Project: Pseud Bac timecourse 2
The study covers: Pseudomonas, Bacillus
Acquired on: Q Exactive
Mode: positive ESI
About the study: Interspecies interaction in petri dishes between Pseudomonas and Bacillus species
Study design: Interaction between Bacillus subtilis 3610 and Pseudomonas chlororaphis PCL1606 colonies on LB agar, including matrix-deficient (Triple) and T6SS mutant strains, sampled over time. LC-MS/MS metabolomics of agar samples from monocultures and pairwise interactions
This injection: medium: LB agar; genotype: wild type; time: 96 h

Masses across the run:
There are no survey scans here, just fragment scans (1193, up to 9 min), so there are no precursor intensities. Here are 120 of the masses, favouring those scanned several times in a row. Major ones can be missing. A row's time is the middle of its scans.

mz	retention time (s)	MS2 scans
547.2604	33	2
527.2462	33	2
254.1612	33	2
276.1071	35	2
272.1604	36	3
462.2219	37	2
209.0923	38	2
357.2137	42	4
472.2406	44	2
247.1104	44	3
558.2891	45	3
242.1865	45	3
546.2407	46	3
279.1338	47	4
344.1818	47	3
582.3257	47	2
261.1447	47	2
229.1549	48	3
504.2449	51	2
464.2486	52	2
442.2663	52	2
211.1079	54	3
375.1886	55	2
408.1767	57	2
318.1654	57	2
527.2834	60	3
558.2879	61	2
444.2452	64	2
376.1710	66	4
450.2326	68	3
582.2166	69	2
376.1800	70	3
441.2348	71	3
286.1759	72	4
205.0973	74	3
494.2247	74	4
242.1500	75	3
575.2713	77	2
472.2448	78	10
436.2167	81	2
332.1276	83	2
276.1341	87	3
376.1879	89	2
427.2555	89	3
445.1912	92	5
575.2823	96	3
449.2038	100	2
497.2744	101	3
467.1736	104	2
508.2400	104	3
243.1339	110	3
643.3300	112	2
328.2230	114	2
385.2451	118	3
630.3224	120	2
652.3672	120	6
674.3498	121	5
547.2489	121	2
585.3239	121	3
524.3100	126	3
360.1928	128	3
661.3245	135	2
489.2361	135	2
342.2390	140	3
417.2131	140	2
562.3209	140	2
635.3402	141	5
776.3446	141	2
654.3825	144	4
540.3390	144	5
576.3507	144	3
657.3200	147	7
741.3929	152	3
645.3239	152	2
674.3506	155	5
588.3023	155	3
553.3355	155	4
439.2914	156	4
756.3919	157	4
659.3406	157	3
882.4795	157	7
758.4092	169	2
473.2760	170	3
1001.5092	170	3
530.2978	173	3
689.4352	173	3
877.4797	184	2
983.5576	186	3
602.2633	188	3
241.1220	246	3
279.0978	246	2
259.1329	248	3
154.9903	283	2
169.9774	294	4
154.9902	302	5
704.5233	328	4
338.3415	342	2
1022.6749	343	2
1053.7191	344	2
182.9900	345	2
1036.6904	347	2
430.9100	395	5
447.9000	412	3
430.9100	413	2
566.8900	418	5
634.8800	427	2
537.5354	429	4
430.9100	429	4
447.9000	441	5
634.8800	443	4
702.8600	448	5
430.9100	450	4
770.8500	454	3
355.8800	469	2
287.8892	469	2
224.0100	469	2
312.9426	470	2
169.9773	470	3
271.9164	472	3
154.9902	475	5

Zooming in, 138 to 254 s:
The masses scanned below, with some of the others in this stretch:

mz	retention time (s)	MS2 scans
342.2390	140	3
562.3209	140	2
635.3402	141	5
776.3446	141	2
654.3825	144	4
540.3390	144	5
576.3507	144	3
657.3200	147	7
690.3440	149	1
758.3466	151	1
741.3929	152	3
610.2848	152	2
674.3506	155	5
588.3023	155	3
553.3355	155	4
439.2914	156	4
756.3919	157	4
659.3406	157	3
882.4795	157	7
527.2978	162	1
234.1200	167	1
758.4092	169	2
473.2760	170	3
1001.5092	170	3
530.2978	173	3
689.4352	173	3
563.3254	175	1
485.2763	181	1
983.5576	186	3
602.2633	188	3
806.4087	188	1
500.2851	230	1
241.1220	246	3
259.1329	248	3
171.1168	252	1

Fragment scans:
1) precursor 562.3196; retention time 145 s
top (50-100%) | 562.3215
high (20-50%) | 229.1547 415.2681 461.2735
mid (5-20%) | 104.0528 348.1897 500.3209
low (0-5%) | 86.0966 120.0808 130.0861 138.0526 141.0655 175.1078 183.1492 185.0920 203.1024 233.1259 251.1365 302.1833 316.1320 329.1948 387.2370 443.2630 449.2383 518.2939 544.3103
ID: Tentatively CCC(C)C(N)C(=O)N1CCCC1C(=O)N1CCCC1C(=O)NC(CC(C)C)C(=O)NC(C(=O)O)C(C)O or a related isomer (C26H45N5O7, [M+Na]+). Class: Polypeptides.
Peak formulas, by exact mass:
  562.3215 C26H45N5NaO7+ precursor
  544.3103 C26H43N5NaO6+ loss of H2O
  518.2939 C24H41N5NaO6+ loss of C2H4O
  500.3209 C25H43N5NaO4+ loss of CH2O3
  461.2735 C22H38N4NaO5+
  443.2630 C22H36N4NaO4+
  251.1365 C11H20N2NaO3+
  229.1547 C11H21N2O3+
  203.1024 C8H15N2O4+
  185.0920 C8H13N2O3+
  175.1078 C7H15N2O3+
  138.0526 C5H9NNaO2+
  86.0966 C5H12N+
Possible structures for C26H45N5O7 [M+Na]+ (probability):
  CCC(C)C(N)C(=O)N1CCCC1C(=O)N1CCCC1C(=O)NC(CC(C)C)C(=O)NC(C(=O)O)C(C)O (26%)
  CCC(C)C(N)C(=O)N1CCCC1C(=O)N1CCCC1C(=O)NC(C(=O)NC(C(=O)O)C(C)O)C(C)CC (in silico) (5%)
  CC(C)CC(N)C(=O)N1CCCC1C(=O)N1CCCC1C(=O)NC(CC(C)C)C(=O)NC(C(=O)O)C(C)O (in silico) (3%)
  CCC(C)C(NC(=O)C1CCCN1C(=O)C1CCCN1C(=O)C(N)CC(C)C)C(=O)NC(C(=O)O)C(C)O (in silico) (3%)
  not listed (63%)

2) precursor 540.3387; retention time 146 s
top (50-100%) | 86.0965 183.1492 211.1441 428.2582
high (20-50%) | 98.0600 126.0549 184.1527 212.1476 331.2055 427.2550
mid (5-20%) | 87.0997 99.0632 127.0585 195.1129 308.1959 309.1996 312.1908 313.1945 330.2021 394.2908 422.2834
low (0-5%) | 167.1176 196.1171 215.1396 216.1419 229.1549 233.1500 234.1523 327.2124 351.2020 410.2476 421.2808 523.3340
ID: Elutes with scan 1, and the two masses fit one molecule, C26H45N5O7, as [M+Na]+ there and [M+H]+ here. The ion is then C26H46N5O7+.
Peak formulas, by exact mass:
  427.2550 C20H35N4O6+
  394.2908 C18H40N3O6+
  330.2021 C15H28N3O5+
  312.1908 C15H26N3O4+
  308.1959 C16H26N3O3+
  233.1500 C10H21N2O4+
  215.1396 C10H19N2O3+
  211.1441 C11H19N2O2+
  196.1171 C7H18NO5+
  195.1129 C10H15N2O2+
  183.1492 C10H19N2O+
  126.0549 C6H8NO2+
  98.0600 C5H8NO+
  86.0965 C5H12N+

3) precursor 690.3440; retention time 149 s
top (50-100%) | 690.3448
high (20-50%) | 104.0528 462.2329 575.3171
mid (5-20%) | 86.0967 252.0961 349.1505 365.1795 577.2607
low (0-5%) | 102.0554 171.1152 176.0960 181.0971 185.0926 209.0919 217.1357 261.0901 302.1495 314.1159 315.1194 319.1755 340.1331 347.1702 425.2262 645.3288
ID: Tentative composition C30H49N7NaO10+.
Peak formulas, by exact mass:
  690.3448 C30H49N7NaO10+ precursor
  302.1495 C16H20N3O3+
  261.0901 C18H13O2+
  209.0919 C10H13N2O3+
  185.0926 C8H13N2O3+
  181.0971 C9H13N2O2+
  102.0554 C4H8NO2+
  86.0967 C5H12N+

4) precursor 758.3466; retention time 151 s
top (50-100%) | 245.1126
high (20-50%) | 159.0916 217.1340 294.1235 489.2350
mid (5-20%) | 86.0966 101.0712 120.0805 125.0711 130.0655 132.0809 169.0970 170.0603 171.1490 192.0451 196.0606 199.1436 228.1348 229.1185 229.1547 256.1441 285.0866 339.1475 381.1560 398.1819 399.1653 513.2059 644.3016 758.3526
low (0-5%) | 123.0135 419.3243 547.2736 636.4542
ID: Ion C34H48N9O11+, likely [M+H]+ of C34H47N9O11; structure open. A better scan would help confirm this.
Peak formulas, by exact mass:
  758.3526 C34H48N9O11+ precursor
  294.1235 C17H16N3O2+
  285.0866 C15H13N2O4+
  256.1441 C15H18N3O+
  245.1126 C10H17N2O5+
  229.1547 C11H21N2O3+
  228.1348 C10H18N3O3+
  217.1340 C13H17N2O+
  199.1436 C10H19N2O2+
  196.0606 C9H10NO4+
  171.1490 C9H19N2O+
  170.0603 C11H8NO+
  169.0970 C8H13N2O2+
  159.0916 C10H11N2+
  132.0809 C9H10N+
  130.0655 C9H8N+
  125.0711 C6H9N2O+
  120.0805 C8H10N+
  101.0712 C4H9N2O+
  86.0966 C5H12N+

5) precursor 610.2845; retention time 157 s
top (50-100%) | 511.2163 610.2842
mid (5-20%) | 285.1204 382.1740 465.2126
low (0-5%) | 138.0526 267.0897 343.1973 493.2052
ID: Ion C29H41N5NaO8+, likely [M+Na]+ of C29H41N5O8; structure open. Class: Polypeptides. A better scan would help confirm this.
Peak formulas, by exact mass:
  610.2842 C29H41N5NaO8+ precursor
  493.2052 C24H30N4NaO6+
  343.1973 C15H27N4O5+
  267.0897 C17H12N2Na+
Possible structures for C29H41N5O8 [M+Na]+ (probability):
  CC(C)C(NC(=O)C(CCC(=O)O)NC(=O)C1CCCN1C(=O)C(Cc1ccccc1)NC(=O)C1CCCN1)C(=O)O (in silico) (18%)
  not listed (82%)

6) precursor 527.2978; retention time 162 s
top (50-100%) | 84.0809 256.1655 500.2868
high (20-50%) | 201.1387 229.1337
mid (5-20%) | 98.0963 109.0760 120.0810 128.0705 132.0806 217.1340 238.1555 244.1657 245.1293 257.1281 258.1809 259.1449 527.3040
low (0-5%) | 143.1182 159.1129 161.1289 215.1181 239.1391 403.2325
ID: Losses from the precursor: HCN to 500.2868. By mass alone: 132.0806 C9H10N+, 120.0810 C8H10N+, 109.0760 C6H9N2+, 98.0963 C6H12N+, 84.0809 C5H10N+. Possible markers: 84.0809 (lysine or pipecolate immonium).

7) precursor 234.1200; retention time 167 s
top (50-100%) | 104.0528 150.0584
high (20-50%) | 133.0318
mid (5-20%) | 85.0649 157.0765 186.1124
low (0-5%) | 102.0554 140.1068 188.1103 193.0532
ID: By mass alone: 85.0649 C5H9O+.

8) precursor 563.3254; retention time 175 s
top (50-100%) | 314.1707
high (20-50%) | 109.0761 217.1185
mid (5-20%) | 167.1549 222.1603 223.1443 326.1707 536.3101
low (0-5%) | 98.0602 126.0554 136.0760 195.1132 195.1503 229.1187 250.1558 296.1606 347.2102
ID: By mass alone: 167.1549 C10H19N2+, 109.0761 C6H9N2+.

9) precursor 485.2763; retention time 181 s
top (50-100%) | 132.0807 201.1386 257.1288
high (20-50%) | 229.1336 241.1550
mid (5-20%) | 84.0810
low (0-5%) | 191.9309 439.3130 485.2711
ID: Ion C26H37N4O5+, likely [M+H]+ of C26H36N4O5; structure open. Class: Carboxylic acids and derivatives.
Peak formulas, by exact mass:
  485.2711 C26H37N4O5+ precursor
  257.1288 C15H17N2O2+
  241.1550 C12H21N2O3+
  229.1336 C14H17N2O+
  201.1386 C13H17N2+
  132.0807 C9H10N+
  84.0810 C5H10N+

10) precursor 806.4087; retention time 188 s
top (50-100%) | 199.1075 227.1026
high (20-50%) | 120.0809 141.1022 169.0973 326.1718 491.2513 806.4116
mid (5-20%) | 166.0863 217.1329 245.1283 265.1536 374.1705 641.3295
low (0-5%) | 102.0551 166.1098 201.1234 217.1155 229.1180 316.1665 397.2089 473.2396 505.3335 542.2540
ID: Tentatively CC(N)C(=O)N1CCCC1C(=O)NC(Cc1ccccc1)C(=O)N1CCCC1C(=O)NC(CCC(=O)O)C(=O)NC(C(=O)NC(Cc1ccccc1)C(=O)O)C(C)C or a related isomer (C41H55N7O10, [M+H]+). Class: Carboxylic acids and derivatives.
Peak formulas, by exact mass:
  806.4116 C41H56N7O10+ precursor
  491.2513 C24H35N4O7+
  374.1705 C19H24N3O5+
  316.1665 C17H22N3O3+
  245.1283 C14H17N2O2+
  227.1026 C10H15N2O4+
  217.1329 C13H17N2O+
  199.1075 C9H15N2O3+
  169.0973 C8H13N2O2+
  166.0863 C9H12NO2+
  141.1022 C7H13N2O+
  120.0809 C8H10N+

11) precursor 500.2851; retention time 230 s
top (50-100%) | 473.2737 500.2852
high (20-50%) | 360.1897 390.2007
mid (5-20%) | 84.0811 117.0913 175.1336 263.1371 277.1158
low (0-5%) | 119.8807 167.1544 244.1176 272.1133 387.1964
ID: Losses from the precursor: HCN to 473.2737. By mass alone: 117.0913 C6H13O2+, 84.0811 C5H10N+.

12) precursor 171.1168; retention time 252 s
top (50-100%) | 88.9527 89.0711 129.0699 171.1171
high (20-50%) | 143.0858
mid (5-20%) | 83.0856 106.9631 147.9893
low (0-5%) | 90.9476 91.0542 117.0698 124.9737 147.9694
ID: Composition C13H15+; not identified further. May be an in-source fragment.

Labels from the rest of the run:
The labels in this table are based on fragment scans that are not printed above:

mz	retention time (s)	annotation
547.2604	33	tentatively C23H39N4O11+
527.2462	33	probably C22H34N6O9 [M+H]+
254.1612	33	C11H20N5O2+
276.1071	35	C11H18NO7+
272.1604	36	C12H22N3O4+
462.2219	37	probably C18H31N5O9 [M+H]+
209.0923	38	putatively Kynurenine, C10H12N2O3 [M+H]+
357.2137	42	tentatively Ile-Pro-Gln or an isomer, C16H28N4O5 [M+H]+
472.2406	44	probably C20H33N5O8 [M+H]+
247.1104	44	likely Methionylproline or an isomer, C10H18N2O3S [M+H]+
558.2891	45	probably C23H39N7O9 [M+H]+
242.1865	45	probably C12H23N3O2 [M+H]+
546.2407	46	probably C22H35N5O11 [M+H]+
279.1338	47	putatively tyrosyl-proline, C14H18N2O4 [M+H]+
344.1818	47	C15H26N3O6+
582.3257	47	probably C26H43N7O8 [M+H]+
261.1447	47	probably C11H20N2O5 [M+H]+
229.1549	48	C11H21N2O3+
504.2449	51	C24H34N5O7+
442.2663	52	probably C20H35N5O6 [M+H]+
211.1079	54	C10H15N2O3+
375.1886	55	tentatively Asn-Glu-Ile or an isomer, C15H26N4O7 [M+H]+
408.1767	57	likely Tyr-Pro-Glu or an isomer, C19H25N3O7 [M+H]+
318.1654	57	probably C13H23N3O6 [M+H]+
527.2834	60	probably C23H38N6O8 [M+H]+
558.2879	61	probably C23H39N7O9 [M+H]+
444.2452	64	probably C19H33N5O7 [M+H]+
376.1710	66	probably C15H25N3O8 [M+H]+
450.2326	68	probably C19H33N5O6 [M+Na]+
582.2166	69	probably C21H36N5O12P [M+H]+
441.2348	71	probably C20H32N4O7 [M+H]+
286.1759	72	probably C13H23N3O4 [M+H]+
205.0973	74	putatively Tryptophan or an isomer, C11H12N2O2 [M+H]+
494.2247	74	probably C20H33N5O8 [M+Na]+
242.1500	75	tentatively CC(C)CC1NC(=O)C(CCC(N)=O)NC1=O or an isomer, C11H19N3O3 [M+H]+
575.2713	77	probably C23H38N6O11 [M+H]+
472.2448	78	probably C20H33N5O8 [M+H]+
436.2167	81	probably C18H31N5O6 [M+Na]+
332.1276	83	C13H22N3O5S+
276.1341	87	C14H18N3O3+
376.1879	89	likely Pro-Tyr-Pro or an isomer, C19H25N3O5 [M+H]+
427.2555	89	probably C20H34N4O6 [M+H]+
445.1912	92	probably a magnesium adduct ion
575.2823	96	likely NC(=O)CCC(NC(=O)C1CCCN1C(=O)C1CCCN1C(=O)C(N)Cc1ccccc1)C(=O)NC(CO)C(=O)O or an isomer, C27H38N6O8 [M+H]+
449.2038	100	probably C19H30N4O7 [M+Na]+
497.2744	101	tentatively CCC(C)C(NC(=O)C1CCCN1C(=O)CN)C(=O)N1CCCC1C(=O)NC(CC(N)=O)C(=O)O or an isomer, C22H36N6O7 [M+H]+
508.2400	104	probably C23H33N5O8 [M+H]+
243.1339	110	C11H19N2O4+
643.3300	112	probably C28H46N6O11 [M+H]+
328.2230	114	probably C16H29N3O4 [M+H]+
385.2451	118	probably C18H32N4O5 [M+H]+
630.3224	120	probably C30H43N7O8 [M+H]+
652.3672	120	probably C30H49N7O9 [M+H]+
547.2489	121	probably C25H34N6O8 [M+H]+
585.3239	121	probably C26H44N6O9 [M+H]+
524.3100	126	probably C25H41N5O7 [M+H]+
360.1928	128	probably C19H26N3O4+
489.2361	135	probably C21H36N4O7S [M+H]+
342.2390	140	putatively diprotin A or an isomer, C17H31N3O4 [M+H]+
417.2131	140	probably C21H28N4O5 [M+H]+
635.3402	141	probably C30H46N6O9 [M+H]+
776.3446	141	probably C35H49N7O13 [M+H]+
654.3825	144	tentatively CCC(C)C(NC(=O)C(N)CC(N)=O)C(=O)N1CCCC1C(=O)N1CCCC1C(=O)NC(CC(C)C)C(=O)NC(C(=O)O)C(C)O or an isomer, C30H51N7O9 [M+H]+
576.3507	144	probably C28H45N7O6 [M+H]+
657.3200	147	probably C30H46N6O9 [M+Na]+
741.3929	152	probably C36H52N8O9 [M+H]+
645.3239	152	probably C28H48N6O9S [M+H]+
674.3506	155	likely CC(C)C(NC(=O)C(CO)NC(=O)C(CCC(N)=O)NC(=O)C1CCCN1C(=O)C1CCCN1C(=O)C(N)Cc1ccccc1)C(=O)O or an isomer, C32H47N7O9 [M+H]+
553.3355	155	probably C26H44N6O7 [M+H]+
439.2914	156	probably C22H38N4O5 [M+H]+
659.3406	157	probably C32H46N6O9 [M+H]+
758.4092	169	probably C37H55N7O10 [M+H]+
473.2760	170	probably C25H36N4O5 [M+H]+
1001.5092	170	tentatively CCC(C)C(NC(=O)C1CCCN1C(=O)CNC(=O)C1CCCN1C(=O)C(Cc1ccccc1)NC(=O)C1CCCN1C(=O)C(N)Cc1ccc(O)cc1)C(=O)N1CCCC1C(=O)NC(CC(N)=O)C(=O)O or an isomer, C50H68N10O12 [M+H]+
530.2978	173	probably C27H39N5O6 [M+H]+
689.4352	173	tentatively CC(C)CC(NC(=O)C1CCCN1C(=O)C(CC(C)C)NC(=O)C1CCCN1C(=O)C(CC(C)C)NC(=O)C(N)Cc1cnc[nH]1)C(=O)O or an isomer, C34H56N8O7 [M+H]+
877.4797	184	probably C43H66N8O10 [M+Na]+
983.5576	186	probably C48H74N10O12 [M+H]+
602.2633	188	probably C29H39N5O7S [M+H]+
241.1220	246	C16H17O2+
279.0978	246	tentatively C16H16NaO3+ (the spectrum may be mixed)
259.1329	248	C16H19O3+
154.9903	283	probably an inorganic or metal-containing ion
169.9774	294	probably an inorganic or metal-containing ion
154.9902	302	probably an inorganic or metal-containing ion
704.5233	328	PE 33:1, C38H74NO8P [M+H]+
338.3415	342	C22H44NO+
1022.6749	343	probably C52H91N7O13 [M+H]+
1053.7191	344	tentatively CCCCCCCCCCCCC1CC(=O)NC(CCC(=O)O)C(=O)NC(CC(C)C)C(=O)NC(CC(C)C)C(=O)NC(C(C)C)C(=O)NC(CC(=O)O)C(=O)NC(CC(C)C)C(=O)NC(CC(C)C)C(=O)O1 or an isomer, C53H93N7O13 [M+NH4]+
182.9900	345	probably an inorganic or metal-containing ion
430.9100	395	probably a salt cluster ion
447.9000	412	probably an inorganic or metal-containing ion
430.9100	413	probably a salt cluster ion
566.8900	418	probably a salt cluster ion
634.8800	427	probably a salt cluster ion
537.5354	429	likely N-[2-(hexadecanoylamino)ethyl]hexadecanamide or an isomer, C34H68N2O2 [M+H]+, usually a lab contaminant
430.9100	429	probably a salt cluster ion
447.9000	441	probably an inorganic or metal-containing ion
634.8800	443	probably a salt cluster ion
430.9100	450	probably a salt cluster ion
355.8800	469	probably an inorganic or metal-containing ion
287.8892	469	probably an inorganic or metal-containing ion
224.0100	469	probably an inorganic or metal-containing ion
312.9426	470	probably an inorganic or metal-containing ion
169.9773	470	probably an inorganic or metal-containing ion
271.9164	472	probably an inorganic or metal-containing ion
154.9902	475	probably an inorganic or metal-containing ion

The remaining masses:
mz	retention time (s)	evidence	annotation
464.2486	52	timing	probably [M+Na]+ of the molecule that gives 442.2663 (C20H35N5O6)
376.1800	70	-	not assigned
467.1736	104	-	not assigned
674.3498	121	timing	probably [M+Na]+ of the molecule that gives 652.3672 (C30H49N7O9)
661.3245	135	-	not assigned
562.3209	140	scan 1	tentatively CCC(C)C(N)C(=O)N1CCCC1C(=O)N1CCCC1C(=O)NC(CC(C)C)C(=O)NC(C(=O)O)C(C)O or an isomer, C26H45N5O7 [M+Na]+
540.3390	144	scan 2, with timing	probably [M+H]+ of the molecule that gives 562.3209 (C26H45N5O7)
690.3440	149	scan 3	tentatively C30H49N7NaO10+
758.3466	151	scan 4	probably C34H47N9O11 [M+H]+
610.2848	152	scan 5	probably C29H41N5O8 [M+Na]+
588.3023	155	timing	probably [M+H]+ of the molecule that gives 610.2848 (C29H41N5O8)
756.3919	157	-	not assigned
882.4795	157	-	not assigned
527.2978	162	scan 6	not assigned
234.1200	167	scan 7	not assigned
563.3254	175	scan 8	not assigned
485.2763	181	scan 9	probably C26H36N4O5 [M+H]+
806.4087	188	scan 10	tentatively CC(N)C(=O)N1CCCC1C(=O)NC(Cc1ccccc1)C(=O)N1CCCC1C(=O)NC(CCC(=O)O)C(=O)NC(C(=O)NC(Cc1ccccc1)C(=O)O)C(C)C or an isomer, C41H55N7O10 [M+H]+
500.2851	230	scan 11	not assigned
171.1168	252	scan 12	probably C13H15+
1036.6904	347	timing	probably [M+H]+ of the molecule that gives 1053.7191 (C53H93N7O13)
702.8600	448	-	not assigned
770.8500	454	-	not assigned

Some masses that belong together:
- At 52 s, 2 masses probably come from one molecule, C20H35N5O6: 442.2663 [M+H]+ and 464.2486 [M+Na]+.
- At 120 s, 2 masses probably come from one molecule, C30H49N7O9: 652.3672 [M+H]+ and 674.3498 [M+Na]+.
- At 140 s, 2 masses probably come from one molecule, tentatively CCC(C)C(N)C(=O)N1CCCC1C(=O)N1CCCC1C(=O)NC(CC(C)C)C(=O)NC(C(=O)O)C(C)O or an isomer (C26H45N5O7): 562.3209 [M+Na]+ and 540.3390 [M+H]+.
- At 152 s, 2 masses probably come from one molecule, C29H41N5O8: 610.2848 [M+Na]+ and 588.3023 [M+H]+.
- At 344 s, 2 masses probably come from one molecule, tentatively CCCCCCCCCCCCC1CC(=O)NC(CCC(=O)O)C(=O)NC(CC(C)C)C(=O)NC(CC(C)C)C(=O)NC(C(C)C)C(=O)NC(CC(=O)O)C(=O)NC(CC(C)C)C(=O)NC(CC(C)C)C(=O)O1 or an isomer (C53H93N7O13): 1053.7191 [M+NH4]+ and 1036.6904 [M+H]+.